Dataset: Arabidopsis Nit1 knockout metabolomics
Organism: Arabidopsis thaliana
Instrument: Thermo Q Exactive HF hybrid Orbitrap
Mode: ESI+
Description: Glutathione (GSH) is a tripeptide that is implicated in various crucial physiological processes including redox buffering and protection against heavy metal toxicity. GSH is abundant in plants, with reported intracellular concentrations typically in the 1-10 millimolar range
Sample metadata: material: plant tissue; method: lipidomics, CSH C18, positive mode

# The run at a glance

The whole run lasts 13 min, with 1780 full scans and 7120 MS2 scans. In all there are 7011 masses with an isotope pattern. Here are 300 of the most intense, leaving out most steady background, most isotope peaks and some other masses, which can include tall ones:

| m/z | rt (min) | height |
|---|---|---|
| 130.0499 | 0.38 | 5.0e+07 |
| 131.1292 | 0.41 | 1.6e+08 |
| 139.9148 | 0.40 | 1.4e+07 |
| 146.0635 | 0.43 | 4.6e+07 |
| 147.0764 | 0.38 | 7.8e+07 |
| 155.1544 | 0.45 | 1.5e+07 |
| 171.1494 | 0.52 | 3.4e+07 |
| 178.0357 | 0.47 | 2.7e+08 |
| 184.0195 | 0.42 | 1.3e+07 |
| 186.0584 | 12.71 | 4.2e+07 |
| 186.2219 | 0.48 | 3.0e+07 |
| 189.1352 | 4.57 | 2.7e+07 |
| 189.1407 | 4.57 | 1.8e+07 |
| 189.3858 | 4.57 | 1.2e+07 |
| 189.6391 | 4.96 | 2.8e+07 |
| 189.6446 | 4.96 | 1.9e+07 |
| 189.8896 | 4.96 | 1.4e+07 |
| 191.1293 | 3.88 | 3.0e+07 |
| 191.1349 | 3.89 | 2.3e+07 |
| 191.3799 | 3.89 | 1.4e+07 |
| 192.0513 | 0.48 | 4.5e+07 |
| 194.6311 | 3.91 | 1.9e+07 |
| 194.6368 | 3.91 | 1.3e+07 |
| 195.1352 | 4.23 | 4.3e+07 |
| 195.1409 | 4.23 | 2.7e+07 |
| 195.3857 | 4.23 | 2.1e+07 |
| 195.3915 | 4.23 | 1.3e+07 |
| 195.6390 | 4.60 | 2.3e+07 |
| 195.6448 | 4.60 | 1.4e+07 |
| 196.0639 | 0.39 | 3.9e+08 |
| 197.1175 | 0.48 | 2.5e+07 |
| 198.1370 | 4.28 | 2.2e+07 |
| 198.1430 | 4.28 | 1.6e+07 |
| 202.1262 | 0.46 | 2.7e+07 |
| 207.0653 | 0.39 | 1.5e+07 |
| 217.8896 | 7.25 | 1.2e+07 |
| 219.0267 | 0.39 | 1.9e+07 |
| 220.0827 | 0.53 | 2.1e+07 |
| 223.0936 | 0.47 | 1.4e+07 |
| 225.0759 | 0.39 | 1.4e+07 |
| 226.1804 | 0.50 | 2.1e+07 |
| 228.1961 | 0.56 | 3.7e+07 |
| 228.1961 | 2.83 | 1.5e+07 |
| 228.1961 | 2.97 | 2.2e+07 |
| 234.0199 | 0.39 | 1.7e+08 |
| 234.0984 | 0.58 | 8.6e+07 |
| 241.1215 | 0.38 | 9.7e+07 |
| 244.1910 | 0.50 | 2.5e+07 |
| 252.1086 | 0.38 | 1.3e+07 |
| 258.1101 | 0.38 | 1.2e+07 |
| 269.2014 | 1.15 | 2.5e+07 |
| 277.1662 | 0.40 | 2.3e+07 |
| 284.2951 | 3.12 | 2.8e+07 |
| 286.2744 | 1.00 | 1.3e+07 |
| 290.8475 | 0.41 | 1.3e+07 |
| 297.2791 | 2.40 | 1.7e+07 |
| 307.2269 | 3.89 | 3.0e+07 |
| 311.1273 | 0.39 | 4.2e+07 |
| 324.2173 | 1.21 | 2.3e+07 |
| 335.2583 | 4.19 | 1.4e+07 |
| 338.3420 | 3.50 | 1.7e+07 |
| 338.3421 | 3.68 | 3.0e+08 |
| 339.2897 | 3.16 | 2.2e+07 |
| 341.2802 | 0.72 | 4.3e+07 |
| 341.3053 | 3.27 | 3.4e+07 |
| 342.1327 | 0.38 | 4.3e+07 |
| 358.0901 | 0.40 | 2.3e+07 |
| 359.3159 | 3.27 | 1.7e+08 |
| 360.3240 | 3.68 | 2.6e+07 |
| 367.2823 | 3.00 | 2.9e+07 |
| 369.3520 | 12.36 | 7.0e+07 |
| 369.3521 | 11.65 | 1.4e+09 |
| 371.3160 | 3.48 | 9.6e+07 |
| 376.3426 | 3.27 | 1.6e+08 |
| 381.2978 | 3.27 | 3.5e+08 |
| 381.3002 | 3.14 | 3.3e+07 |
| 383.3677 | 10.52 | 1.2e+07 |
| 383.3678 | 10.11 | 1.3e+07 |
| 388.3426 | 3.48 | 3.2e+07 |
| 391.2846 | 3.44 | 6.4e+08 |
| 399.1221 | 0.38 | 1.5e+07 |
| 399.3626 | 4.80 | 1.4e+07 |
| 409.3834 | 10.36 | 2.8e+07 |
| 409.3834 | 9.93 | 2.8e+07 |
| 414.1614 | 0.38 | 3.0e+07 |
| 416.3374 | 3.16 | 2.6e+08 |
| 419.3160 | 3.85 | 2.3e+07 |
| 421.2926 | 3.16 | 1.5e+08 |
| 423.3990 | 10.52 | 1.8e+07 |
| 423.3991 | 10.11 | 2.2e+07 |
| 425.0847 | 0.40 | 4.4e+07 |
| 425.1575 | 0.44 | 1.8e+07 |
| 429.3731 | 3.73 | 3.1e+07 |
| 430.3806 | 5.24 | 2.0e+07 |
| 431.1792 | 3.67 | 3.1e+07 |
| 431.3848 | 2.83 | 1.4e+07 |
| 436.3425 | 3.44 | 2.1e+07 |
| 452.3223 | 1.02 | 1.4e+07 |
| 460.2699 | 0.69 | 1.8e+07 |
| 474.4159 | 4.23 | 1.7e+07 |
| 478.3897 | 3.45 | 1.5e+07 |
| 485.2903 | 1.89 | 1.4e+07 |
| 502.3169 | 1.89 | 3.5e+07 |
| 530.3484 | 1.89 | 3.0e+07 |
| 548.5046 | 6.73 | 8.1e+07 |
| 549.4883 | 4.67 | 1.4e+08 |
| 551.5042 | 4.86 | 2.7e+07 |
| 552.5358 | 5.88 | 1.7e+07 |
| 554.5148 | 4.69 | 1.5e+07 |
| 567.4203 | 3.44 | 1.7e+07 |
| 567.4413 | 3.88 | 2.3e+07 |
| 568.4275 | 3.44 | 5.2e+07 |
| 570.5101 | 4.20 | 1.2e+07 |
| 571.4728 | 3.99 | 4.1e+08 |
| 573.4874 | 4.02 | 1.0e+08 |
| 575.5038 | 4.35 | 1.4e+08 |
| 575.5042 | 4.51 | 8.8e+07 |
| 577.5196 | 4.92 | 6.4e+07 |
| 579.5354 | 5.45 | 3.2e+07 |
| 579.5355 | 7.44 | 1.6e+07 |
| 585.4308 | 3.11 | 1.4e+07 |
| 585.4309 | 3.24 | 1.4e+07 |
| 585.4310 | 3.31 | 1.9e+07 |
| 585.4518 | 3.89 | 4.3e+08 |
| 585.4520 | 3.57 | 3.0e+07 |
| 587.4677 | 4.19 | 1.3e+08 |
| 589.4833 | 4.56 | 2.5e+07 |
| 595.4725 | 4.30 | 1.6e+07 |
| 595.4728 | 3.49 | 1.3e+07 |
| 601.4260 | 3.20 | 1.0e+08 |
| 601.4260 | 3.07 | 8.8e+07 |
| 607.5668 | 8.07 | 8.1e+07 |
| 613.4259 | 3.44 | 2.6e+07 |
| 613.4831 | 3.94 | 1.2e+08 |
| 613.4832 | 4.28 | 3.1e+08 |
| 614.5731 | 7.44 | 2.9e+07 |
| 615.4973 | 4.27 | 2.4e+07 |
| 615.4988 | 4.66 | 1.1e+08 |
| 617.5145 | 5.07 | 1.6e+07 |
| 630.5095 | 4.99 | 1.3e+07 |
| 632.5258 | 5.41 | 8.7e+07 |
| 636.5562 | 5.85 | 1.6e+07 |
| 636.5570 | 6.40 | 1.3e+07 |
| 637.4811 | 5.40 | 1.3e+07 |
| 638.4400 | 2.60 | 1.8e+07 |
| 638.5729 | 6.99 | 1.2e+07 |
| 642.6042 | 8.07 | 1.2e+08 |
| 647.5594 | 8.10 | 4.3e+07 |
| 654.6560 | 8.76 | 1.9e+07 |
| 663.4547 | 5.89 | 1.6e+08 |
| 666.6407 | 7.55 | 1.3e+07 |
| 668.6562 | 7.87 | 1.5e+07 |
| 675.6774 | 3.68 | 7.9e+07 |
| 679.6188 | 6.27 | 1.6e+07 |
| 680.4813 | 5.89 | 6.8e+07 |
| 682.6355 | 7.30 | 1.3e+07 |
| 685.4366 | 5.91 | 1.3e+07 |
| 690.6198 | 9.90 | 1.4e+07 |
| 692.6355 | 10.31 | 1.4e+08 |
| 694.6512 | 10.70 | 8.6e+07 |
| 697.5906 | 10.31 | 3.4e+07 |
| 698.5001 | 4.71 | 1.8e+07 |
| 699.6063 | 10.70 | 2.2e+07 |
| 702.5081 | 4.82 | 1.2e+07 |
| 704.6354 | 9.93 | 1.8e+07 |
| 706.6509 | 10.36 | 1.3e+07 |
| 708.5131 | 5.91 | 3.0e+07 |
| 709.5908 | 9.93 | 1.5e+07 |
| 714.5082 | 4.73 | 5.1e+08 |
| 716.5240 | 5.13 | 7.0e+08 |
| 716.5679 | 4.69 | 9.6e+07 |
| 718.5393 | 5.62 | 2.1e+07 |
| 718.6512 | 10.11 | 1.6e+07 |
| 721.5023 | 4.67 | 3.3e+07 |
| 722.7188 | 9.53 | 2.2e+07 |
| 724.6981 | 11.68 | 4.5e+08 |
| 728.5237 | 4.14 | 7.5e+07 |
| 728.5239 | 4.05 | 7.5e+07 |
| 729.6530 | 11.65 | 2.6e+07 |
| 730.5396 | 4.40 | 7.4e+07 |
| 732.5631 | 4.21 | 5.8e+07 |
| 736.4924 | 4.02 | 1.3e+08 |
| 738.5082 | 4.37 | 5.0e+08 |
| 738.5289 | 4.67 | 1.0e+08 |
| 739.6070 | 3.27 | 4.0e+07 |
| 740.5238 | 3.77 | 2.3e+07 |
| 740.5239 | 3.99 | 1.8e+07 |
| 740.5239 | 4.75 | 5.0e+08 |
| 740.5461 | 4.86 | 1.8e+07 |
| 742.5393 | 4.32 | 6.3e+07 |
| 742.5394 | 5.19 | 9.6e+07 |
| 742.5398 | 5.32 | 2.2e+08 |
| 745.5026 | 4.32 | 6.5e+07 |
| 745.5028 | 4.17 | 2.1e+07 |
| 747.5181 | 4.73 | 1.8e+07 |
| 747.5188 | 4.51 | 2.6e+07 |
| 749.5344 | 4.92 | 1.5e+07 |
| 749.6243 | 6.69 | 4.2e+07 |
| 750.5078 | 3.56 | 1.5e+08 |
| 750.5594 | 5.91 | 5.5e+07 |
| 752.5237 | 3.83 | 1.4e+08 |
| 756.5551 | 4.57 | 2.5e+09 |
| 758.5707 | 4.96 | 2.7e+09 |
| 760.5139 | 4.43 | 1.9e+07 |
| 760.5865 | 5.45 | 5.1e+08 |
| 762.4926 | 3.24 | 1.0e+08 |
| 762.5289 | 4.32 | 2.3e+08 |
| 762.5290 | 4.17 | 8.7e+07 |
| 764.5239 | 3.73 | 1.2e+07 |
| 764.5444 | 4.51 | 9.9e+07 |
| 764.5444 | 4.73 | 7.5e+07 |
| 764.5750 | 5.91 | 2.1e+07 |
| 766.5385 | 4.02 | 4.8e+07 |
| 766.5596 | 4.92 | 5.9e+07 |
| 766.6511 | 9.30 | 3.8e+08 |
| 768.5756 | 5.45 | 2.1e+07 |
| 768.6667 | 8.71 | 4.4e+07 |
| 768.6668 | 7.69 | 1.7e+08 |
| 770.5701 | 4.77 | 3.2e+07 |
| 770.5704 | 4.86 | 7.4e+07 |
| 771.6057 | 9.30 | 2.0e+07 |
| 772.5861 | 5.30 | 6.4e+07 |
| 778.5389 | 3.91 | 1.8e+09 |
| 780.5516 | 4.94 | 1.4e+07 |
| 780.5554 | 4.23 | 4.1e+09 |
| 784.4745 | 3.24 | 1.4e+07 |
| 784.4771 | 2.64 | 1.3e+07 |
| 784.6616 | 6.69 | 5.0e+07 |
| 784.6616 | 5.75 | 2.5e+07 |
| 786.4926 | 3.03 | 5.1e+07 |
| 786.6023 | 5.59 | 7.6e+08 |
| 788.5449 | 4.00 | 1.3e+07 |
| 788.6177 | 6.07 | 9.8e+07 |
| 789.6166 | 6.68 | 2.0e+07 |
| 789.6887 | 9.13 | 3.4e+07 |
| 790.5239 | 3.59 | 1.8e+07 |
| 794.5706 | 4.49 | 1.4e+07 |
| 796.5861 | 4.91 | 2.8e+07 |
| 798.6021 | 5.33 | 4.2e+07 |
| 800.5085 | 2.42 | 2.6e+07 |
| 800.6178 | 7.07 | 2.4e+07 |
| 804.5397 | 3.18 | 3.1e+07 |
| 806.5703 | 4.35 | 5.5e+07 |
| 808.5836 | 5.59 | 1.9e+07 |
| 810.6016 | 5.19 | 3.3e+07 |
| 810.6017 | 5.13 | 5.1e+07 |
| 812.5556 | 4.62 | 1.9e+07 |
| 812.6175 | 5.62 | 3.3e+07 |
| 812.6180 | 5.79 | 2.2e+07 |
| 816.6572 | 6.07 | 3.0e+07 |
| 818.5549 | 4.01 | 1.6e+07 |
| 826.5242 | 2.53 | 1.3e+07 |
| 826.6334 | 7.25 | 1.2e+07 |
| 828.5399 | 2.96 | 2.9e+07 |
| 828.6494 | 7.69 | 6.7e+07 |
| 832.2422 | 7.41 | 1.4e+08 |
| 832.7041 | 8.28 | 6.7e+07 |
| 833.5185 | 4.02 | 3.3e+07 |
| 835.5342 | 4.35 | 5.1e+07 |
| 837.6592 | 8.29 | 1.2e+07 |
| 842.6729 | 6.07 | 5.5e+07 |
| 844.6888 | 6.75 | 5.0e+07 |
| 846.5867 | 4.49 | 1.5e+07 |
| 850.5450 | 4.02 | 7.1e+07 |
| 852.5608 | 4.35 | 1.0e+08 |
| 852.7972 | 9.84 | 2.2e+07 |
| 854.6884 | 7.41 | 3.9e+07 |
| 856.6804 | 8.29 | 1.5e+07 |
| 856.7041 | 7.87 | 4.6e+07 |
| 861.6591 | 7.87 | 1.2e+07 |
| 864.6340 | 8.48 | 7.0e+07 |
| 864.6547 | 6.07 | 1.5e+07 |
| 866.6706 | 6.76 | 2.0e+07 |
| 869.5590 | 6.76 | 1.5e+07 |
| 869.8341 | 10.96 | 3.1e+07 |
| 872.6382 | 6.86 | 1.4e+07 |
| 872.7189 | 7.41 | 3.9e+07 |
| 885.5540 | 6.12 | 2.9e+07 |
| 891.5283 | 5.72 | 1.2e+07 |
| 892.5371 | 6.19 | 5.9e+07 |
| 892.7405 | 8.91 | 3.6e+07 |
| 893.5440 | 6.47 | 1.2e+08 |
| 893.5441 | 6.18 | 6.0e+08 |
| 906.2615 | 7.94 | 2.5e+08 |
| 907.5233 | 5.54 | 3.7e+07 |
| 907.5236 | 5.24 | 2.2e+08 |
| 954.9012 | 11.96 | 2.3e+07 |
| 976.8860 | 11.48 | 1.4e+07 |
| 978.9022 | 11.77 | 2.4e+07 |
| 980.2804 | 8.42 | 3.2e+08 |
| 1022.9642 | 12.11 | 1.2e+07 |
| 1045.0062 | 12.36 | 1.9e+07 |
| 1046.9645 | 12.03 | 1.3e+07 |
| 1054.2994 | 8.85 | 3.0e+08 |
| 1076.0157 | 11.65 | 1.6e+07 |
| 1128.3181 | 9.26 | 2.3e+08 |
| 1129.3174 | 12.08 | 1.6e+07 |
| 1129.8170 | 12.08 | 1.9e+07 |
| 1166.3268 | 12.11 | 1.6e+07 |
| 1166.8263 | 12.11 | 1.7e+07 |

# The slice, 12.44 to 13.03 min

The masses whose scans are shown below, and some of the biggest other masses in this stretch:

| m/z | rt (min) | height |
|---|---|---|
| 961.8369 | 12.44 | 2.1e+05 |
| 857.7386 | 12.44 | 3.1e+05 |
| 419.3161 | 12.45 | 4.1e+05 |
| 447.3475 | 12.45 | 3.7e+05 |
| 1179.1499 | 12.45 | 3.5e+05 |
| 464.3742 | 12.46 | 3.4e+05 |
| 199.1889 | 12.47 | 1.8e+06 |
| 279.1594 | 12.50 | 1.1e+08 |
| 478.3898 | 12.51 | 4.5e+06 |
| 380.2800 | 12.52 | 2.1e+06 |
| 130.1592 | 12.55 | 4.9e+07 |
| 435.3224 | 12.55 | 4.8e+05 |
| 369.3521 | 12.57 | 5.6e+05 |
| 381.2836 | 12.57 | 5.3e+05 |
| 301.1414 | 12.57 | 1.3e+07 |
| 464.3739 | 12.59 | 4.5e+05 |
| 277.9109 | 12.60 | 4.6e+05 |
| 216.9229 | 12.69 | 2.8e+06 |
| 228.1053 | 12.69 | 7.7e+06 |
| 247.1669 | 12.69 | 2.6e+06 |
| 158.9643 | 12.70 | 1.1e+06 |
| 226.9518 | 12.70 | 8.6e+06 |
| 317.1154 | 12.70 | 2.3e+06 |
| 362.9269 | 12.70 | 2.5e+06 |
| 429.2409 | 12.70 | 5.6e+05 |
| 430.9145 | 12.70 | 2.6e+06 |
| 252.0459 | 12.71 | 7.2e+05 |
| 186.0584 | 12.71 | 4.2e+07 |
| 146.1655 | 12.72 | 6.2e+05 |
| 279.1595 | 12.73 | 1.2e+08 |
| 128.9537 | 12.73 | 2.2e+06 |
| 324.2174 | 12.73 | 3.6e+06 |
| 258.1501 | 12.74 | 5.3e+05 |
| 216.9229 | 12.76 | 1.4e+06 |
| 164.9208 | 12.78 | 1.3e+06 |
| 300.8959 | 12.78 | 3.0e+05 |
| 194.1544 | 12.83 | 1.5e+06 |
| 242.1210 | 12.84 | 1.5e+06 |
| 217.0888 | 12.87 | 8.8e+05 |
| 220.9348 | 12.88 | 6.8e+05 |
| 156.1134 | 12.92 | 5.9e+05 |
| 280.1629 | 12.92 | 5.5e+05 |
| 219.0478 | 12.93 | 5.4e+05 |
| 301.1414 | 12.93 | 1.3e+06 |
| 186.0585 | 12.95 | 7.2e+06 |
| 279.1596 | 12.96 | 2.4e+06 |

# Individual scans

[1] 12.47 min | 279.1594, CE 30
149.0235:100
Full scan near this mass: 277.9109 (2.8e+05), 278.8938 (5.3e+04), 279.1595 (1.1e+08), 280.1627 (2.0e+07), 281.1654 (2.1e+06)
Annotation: [M+H]+ of C16H22O4; a weak lead is Dibutyl phthalate, CCCCOC(=O)c1ccccc1C(=O)OCCCC or something close to it. Class: Benzene and substituted derivatives.
Annotated peaks: m/z 149.0235 C8H5O3+ (C8H18O lost)
Ranked candidates for C16H22O4 [M+H]+: 47% Dibutyl phthalate, CCCCOC(=O)c1ccccc1C(=O)OCCCC; 6% Diisobutyl phthalate, CC(C)COC(=O)c1ccccc1C(=O)OCC(C)C; 6% Octyl hydrogen phthalate, CCCCCCCCOC(=O)c1ccccc1C(=O)O; 41% other

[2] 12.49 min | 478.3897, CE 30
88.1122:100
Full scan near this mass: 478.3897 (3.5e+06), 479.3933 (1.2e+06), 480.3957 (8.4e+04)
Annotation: Tentative composition C29H52NO4+. This scan alone may not settle the call.
Annotated peaks: m/z 88.1122 C5H14N+

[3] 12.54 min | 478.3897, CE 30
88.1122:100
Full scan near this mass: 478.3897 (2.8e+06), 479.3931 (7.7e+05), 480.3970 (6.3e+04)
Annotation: Composition C29H52NO4+; not identified further. Class: Steroids and steroid derivatives. This scan alone may not settle the call.
Annotated peaks: m/z 88.1122 C5H14N+

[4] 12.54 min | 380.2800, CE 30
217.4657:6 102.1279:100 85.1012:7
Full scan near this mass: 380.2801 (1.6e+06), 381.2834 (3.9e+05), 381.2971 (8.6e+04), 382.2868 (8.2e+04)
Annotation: Tentative composition C22H38NO4+.
Annotated peaks: m/z 102.1279 C6H16N+; m/z 85.1012 C6H13+

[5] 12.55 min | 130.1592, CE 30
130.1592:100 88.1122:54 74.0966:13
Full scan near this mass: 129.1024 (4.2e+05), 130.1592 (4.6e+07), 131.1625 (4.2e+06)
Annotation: Composition C8H20N+; not identified further.
Annotated peaks: m/z 130.1592 C8H20N+ precursor; m/z 88.1122 C5H14N+ (C3H6 lost); m/z 74.0966 C4H12N+ (C4H8 lost)

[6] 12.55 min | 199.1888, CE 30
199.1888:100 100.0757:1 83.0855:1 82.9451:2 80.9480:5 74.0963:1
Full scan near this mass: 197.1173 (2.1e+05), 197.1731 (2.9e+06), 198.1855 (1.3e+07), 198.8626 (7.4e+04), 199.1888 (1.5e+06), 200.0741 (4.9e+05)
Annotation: Fragments with one fitting formula: 74.0963 C4H12N+. No confident formula. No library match.

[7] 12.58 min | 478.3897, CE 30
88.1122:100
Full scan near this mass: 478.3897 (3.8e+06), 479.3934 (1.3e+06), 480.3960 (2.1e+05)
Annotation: Composition C29H52NO4+; not identified further.
Annotated peaks: m/z 88.1122 C5H14N+

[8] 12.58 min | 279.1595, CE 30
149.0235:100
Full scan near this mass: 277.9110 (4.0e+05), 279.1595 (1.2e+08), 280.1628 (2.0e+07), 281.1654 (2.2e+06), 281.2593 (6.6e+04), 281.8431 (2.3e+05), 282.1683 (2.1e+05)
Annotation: [M+H]+ of C16H22O4; a weak lead is Dibutyl phthalate, CCCCOC(=O)c1ccccc1C(=O)OCCCC or something close to it. Class: Benzene and substituted derivatives.
Annotated peaks: m/z 149.0235 C8H5O3+ (C8H18O lost)
Ranked candidates for C16H22O4 [M+H]+: 48% Dibutyl phthalate, CCCCOC(=O)c1ccccc1C(=O)OCCCC; 6% Diisobutyl phthalate, CC(C)COC(=O)c1ccccc1C(=O)OCC(C)C; 5% Octyl hydrogen phthalate, CCCCCCCCOC(=O)c1ccccc1C(=O)O; 41% other

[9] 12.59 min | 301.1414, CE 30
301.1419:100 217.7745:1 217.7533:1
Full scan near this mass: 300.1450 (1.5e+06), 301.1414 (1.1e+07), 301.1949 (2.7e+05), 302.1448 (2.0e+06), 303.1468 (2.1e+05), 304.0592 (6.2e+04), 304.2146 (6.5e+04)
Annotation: Tentative composition C16H22NaO4+. This scan alone may not settle the call.

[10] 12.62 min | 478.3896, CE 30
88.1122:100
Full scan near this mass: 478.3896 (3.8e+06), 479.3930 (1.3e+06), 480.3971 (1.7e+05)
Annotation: Composition C29H52NO4+; not identified further. This scan alone may not settle the call.
Annotated peaks: m/z 88.1122 C5H14N+

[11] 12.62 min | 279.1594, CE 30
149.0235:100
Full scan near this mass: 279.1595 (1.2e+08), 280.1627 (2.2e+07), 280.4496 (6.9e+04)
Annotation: [M+H]+ of C16H22O4; a weak lead is Dibutyl phthalate, CCCCOC(=O)c1ccccc1C(=O)OCCCC or something close to it. Class: Benzene and substituted derivatives.
Annotated peaks: m/z 149.0235 C8H5O3+ (C8H18O lost)
Ranked candidates for C16H22O4 [M+H]+: 47% Dibutyl phthalate, CCCCOC(=O)c1ccccc1C(=O)OCCCC; 7% Diisobutyl phthalate, CC(C)COC(=O)c1ccccc1C(=O)OCC(C)C; 6% Octyl hydrogen phthalate, CCCCCCCCOC(=O)c1ccccc1C(=O)O; 40% other

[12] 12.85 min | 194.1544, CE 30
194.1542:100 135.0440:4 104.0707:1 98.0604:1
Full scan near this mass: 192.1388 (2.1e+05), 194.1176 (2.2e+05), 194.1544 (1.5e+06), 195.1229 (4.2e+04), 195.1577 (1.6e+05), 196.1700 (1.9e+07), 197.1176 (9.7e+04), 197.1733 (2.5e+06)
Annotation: Tentative composition C12H20NO+. This scan alone may not settle the call.

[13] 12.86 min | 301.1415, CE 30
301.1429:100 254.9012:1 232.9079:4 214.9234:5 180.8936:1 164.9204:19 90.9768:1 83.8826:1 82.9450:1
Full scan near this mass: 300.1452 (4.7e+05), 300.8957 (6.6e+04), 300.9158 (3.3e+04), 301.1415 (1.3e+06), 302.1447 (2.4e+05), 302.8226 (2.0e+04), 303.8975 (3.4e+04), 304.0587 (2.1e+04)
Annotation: Composition C16H22NaO4+; not identified further. Another ion of the same compound would help confirm this.

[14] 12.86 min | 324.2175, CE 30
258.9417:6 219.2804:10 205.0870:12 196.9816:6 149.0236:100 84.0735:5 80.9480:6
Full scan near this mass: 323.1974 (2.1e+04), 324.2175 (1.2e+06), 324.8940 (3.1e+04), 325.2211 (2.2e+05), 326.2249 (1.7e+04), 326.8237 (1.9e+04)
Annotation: Ion C18H30NO4+, likely [M+NH4]+ of C18H26O4; structure open. Class: Benzene and substituted derivatives.
Annotated peaks: m/z 149.0236 C8H5O3+
Ranked candidates for C18H26O4 [M+NH4]+: 12% 1-O-butyl 2-O-hexyl benzene-1,2-dicarboxylate, CCCCCCOC(=O)c1ccccc1C(=O)OCCCC; 88% other

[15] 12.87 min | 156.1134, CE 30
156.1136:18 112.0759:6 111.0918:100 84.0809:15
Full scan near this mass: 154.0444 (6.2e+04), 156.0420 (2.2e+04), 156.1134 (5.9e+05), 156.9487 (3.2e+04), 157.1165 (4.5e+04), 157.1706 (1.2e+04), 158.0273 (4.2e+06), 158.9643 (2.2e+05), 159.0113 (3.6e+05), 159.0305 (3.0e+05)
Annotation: Ion C7H14N3O+, likely [M+H]+ of C7H13N3O; structure open.
Annotated peaks: m/z 156.1136 C7H14N3O+ precursor; m/z 112.0759 C6H10NO+ (CH4N2 lost); m/z 111.0918 C6H11N2+ (CH3NO lost); m/z 84.0809 C5H10N+ (C2H4N2O lost)

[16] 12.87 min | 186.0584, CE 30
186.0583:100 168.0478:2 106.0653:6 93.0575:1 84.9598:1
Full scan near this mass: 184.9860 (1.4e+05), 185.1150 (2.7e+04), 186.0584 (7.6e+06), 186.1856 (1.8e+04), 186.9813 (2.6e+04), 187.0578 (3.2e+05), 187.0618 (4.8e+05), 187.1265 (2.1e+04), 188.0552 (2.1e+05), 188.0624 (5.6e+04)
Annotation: Tentative composition C8H12NO2S+. This spectrum alone may not be enough to confirm it.
Annotated peaks: m/z 186.0583 C8H12NO2S+ precursor; m/z 168.0478 C8H10NOS+ (H2O lost); m/z 106.0653 C7H8N+ (CH4O2S lost); m/z 93.0575 C6H7N+•

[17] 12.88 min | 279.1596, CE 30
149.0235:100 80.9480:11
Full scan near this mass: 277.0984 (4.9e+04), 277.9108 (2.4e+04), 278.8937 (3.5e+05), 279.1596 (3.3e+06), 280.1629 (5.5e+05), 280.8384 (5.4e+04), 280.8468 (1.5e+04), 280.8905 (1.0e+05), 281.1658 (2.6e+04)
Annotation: [M+H]+ of C16H22O4; a weak lead is Dibutyl phthalate, CCCCOC(=O)c1ccccc1C(=O)OCCCC or something close to it. Class: Benzene and substituted derivatives.
Annotated peaks: m/z 149.0235 C8H5O3+ (C8H18O lost)

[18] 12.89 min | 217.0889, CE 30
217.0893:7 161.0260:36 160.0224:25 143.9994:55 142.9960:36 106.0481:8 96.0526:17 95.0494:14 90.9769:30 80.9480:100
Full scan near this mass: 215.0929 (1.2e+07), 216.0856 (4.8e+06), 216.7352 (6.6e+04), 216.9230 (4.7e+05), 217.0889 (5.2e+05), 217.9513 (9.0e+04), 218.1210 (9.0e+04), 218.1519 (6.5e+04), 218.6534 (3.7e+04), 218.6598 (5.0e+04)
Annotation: Mass differences fit C4H8 to 161.0260. Fragments with one fitting formula: 95.0494 C6H7O+. No confident formula. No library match. The spectrum may be mixed.

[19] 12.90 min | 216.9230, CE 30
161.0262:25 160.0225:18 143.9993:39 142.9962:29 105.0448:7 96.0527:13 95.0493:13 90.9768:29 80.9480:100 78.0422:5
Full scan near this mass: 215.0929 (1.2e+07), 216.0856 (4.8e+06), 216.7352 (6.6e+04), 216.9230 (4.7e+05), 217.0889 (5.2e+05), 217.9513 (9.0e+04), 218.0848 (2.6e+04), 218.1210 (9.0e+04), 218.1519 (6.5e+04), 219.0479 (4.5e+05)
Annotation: Reads as salt cluster ion (C2O2ClF3Na3+). The spectrum may be mixed.

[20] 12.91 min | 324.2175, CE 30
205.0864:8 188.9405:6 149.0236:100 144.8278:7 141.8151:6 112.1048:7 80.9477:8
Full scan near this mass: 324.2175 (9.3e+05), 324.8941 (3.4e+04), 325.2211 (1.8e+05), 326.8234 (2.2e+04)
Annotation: Ion C18H30NO4+, likely [M+NH4]+ of C18H26O4; structure open. Class: Benzene and substituted derivatives.
Annotated peaks: m/z 149.0236 C8H5O3+
Ranked candidates for C18H26O4 [M+NH4]+: 12% 1-O-butyl 2-O-hexyl benzene-1,2-dicarboxylate, CCCCCCOC(=O)c1ccccc1C(=O)OCCCC; 88% other

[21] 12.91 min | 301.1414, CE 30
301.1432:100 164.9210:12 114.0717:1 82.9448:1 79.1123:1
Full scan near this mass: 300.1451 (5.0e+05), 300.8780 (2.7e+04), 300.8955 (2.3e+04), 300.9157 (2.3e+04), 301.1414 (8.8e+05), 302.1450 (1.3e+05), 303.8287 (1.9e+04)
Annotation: Composition C16H22NaO4+; not identified further. Another ion of the same compound would help confirm this.

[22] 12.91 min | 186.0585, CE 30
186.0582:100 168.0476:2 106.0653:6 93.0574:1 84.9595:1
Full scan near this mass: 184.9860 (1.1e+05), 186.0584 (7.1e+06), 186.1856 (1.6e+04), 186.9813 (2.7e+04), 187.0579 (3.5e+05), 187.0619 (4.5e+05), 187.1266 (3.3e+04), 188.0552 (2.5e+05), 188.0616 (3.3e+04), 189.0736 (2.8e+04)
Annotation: Tentative composition C8H12NO2S+. This spectrum alone may not be enough to confirm it.
Annotated peaks: m/z 186.0582 C8H12NO2S+ precursor; m/z 168.0476 C8H10NOS+ (H2O lost); m/z 106.0653 C7H8N+ (CH4O2S lost); m/z 93.0574 C6H7N+•

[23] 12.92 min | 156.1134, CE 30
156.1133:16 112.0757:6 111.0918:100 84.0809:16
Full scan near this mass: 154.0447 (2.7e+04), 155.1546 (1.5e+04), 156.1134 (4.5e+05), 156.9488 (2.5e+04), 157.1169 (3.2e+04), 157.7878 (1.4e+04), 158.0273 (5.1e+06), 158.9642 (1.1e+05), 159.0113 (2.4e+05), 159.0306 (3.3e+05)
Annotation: Ion C7H14N3O+, likely [M+H]+ of C7H13N3O; structure open. Class: Carboxylic acids and derivatives.
Annotated peaks: m/z 156.1133 C7H14N3O+ precursor; m/z 112.0757 C6H10NO+ (CH4N2 lost); m/z 111.0918 C6H11N2+ (CH3NO lost); m/z 84.0809 C5H10N+ (C2H4N2O lost)

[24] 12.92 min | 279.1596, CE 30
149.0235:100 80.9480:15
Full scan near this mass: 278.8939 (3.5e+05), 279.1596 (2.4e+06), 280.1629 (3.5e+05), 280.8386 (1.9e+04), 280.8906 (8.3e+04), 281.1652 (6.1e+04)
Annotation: [M+H]+ of C16H22O4; a weak lead is Dibutyl phthalate, CCCCOC(=O)c1ccccc1C(=O)OCCCC or something close to it.
Annotated peaks: m/z 149.0235 C8H5O3+ (C8H18O lost)

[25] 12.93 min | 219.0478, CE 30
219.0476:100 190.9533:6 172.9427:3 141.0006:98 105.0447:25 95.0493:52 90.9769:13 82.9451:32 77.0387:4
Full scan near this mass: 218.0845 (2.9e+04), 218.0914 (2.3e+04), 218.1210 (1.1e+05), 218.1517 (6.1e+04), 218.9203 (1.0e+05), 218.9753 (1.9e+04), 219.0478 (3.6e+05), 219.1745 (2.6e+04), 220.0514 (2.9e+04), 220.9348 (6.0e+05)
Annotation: Likely Diphenylsulfone, O=S(=O)(c1ccccc1)c1ccccc1 (C12H10O2S, [M+H]+). Class: Benzene and substituted derivatives. This scan alone may not settle the call.
Annotated peaks: m/z 219.0476 C12H11O2S+ precursor; m/z 141.0006 C6H5O2S+ (*S(=O)(=O)c1ccccc1); m/z 95.0493 C6H7O+ (C6H4OS lost); m/z 77.0387 C6H5+ phenyl
Ranked candidates for C12H10O2S [M+H]+: 85% Diphenylsulfone, O=S(=O)(c1ccccc1)c1ccccc1; 15% other

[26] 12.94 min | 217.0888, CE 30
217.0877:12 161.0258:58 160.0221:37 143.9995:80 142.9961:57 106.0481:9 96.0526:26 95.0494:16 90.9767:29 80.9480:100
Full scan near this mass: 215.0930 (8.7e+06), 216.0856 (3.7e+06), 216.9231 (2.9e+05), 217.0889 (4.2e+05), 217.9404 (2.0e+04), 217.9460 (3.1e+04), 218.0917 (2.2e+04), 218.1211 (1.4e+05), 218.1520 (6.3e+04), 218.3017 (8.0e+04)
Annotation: Mass differences fit C4H8 to 161.0258. Fragments with one fitting formula: 95.0494 C6H7O+. No confident formula. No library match.

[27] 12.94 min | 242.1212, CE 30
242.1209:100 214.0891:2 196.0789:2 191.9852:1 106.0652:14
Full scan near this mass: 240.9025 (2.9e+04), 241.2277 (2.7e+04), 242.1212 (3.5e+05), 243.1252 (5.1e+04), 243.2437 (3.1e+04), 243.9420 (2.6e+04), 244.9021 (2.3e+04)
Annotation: Tentative composition C12H20NO2S+. This spectrum alone may not be enough to confirm it.
Annotated peaks: m/z 242.1209 C12H20NO2S+ precursor; m/z 214.0891 C10H16NO2S+ (C2H4 lost); m/z 196.0789 C10H14NOS+ (C2H6O lost); m/z 106.0652 C7H8N+ (C5H12O2S lost)

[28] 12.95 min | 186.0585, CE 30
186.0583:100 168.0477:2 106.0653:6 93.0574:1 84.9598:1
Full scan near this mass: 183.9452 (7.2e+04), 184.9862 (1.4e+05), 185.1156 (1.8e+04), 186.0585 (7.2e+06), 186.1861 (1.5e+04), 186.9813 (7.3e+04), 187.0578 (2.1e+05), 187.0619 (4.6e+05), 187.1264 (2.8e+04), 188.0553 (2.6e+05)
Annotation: Tentative composition C8H12NO2S+. This spectrum alone may not be enough to confirm it.
Annotated peaks: m/z 186.0583 C8H12NO2S+ precursor; m/z 168.0477 C8H10NOS+ (H2O lost); m/z 106.0653 C7H8N+ (CH4O2S lost); m/z 93.0574 C6H7N+•

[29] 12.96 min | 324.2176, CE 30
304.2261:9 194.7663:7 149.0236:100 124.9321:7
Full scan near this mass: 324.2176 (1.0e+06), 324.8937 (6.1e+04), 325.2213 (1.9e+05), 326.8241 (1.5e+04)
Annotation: Ion C18H30NO4+, likely [M+NH4]+ of C18H26O4; structure open. Class: Benzene and substituted derivatives. This scan alone may not settle the call.
Annotated peaks: m/z 149.0236 C8H5O3+
Ranked candidates for C18H26O4 [M+NH4]+: 10% 1-O-butyl 2-O-hexyl benzene-1,2-dicarboxylate, CCCCCCOC(=O)c1ccccc1C(=O)OCCCC; 90% other

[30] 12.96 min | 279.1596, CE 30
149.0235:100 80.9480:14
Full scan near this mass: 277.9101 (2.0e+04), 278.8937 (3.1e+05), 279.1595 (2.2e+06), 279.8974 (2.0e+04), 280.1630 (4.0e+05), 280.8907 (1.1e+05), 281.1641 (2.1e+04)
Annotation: [M+H]+ of C16H22O4; a weak lead is Dibutyl phthalate, CCCCOC(=O)c1ccccc1C(=O)OCCCC or something close to it.
Annotated peaks: m/z 149.0235 C8H5O3+ (C8H18O lost)

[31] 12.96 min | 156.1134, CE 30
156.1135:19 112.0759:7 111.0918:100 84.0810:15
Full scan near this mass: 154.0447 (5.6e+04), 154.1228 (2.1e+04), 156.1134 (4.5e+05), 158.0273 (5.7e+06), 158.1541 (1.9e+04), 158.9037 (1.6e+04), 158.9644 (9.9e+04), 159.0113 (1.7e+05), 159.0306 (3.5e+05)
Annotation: Ion C7H14N3O+, likely [M+H]+ of C7H13N3O; structure open.
Annotated peaks: m/z 156.1135 C7H14N3O+ precursor; m/z 112.0759 C6H10NO+ (CH4N2 lost); m/z 111.0918 C6H11N2+ (CH3NO lost); m/z 84.0810 C5H10N+ (C2H4N2O lost)

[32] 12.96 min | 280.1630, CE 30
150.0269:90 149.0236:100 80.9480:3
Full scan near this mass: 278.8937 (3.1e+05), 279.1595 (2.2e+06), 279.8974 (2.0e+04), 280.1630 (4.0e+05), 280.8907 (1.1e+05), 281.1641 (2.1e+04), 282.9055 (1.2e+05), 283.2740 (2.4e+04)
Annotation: [M+H]+ of C16H22O4; a weak lead is Dibutyl phthalate, CCCCOC(=O)c1ccccc1C(=O)OCCCC or something close to it. Class: Benzene and substituted derivatives. The selected precursor is its M+1 isotope peak.

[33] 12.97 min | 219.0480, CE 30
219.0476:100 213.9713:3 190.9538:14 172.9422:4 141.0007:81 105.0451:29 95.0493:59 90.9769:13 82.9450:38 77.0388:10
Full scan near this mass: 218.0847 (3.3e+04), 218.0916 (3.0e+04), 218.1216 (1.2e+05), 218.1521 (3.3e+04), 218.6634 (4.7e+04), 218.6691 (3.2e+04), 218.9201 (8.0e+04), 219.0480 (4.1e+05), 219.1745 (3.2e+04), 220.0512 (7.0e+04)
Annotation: Likely Diphenylsulfone, O=S(=O)(c1ccccc1)c1ccccc1 (C12H10O2S, [M+H]+). Class: Benzene and substituted derivatives. This scan alone may not settle the call.
Annotated peaks: m/z 219.0476 C12H11O2S+ precursor; m/z 141.0007 C6H5O2S+ (*S(=O)(=O)c1ccccc1); m/z 95.0493 C6H7O+ (C6H4OS lost); m/z 77.0388 C6H5+ phenyl
Ranked candidates for C12H10O2S [M+H]+: 85% Diphenylsulfone, O=S(=O)(c1ccccc1)c1ccccc1; 15% other

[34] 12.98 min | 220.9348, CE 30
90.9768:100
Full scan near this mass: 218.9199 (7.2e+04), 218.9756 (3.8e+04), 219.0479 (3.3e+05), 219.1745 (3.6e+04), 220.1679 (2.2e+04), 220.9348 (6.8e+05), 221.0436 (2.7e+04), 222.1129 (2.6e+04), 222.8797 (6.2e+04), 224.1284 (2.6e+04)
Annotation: Likely inorganic or metal-containing ion. This scan alone may not settle the call.

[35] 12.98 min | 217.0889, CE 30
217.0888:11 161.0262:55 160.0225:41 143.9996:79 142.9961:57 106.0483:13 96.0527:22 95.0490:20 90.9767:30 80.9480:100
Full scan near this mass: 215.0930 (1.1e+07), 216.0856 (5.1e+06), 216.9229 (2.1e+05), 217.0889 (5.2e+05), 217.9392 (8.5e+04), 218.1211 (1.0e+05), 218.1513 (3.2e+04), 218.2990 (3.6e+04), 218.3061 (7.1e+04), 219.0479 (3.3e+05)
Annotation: Mass differences fit C4H8 to 161.0262. Fragments with one fitting formula: 95.0490 C6H7O+. No confident formula. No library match.

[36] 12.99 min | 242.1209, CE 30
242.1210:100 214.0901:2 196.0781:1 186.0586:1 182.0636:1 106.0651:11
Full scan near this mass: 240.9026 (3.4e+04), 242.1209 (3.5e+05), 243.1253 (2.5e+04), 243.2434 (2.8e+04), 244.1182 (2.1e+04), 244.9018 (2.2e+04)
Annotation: Mass differences fit C2H4 to 214.0901, C2H6O to 196.0781, C4H8 to 186.0586. Ranked ion formulas (unconfirmed): C12H20NO2S+, score 0.80. Top candidate: [M+H]+ of C12H19NO2S. Under C12H20NO2S+: assigned product ions: 214.0901 C10H16NO2S+, 186.0586 C8H12NO2S+, 182.0636 C9H12NOS+, 106.0651 C7H8N+. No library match.

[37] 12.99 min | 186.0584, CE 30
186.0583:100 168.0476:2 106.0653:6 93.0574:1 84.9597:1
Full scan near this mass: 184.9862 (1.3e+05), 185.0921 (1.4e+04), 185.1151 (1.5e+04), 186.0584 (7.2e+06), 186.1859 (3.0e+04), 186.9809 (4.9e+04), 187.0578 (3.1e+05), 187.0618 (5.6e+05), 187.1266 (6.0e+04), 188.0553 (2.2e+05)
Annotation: Tentative composition C8H12NO2S+. This spectrum alone may not be enough to confirm it.
Annotated peaks: m/z 186.0583 C8H12NO2S+ precursor; m/z 168.0476 C8H10NOS+ (H2O lost); m/z 106.0653 C7H8N+ (CH4O2S lost); m/z 93.0574 C6H7N+•

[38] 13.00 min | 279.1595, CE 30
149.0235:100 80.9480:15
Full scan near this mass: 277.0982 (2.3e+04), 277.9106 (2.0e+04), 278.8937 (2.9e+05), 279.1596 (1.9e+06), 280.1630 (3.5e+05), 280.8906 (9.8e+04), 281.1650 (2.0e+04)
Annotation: [M+H]+ of C16H22O4; a weak lead is Dibutyl phthalate, CCCCOC(=O)c1ccccc1C(=O)OCCCC or something close to it.
Annotated peaks: m/z 149.0235 C8H5O3+ (C8H18O lost)

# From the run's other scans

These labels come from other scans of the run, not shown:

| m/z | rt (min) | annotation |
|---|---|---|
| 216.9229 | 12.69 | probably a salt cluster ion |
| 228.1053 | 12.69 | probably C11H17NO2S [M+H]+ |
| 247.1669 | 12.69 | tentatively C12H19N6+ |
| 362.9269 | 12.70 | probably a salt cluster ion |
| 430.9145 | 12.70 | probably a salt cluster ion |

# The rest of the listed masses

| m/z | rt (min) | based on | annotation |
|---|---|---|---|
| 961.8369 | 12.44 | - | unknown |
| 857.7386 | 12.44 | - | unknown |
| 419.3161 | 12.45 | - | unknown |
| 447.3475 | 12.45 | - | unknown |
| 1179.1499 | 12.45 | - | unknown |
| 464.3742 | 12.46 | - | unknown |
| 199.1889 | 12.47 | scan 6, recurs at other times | unknown (perhaps background, or a peak's tail) |
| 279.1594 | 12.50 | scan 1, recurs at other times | tentatively Dibutyl phthalate or an isomer, C16H22O4 [M+H]+, usually a lab contaminant (perhaps background, or a peak's tail) |
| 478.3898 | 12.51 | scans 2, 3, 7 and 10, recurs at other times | tentatively C29H52NO4+ (perhaps background, or a peak's tail) |
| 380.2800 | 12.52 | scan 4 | tentatively C22H38NO4+ |
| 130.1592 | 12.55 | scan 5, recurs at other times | C8H20N+ (perhaps background, or a peak's tail) |
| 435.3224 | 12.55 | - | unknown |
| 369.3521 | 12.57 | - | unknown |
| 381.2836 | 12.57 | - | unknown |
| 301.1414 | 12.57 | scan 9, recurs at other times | tentatively C16H22NaO4+ (perhaps background, or a peak's tail) |
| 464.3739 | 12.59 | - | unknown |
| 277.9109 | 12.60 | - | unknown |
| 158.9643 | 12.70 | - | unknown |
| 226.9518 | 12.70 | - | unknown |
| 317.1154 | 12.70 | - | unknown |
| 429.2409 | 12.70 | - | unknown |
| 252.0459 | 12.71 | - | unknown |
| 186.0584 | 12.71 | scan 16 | tentatively C8H12NO2S+ |
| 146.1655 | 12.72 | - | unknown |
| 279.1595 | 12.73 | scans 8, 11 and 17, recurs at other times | tentatively Dibutyl phthalate or an isomer, C16H22O4 [M+H]+, usually a lab contaminant (perhaps background, or a peak's tail) |
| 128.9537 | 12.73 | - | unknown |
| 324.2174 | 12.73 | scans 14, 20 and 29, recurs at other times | probably C18H26O4 [M+NH4]+ (perhaps background, or a peak's tail) |
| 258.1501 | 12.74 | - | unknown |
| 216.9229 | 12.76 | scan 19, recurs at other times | probably a salt cluster ion (perhaps background, or a peak's tail) |
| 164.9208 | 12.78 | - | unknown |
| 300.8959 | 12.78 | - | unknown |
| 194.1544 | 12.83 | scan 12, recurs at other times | tentatively C12H20NO+ (perhaps background, or a peak's tail) |
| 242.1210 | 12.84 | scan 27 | tentatively C12H20NO2S+ |
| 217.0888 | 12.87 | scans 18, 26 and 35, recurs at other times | unknown (perhaps background, or a peak's tail) |
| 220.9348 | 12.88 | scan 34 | probably an inorganic or metal-containing ion |
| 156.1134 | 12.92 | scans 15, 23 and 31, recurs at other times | probably C7H13N3O [M+H]+ (perhaps background, or a peak's tail) |
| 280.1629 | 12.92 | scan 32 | perhaps an isotope peak of C16H23O4+ |
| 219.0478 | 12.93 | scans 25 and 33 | likely Diphenylsulfone, C12H10O2S [M+H]+, usually a lab contaminant |
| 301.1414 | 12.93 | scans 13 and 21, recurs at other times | probably C16H22NaO4+ (perhaps background, or a peak's tail) |
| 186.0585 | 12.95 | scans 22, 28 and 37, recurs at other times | tentatively C8H12NO2S+ (perhaps background, or a peak's tail) |
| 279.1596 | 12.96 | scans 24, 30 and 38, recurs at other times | tentatively Dibutyl phthalate or an isomer, C16H22O4 [M+H]+, usually a lab contaminant (perhaps background, or a peak's tail) |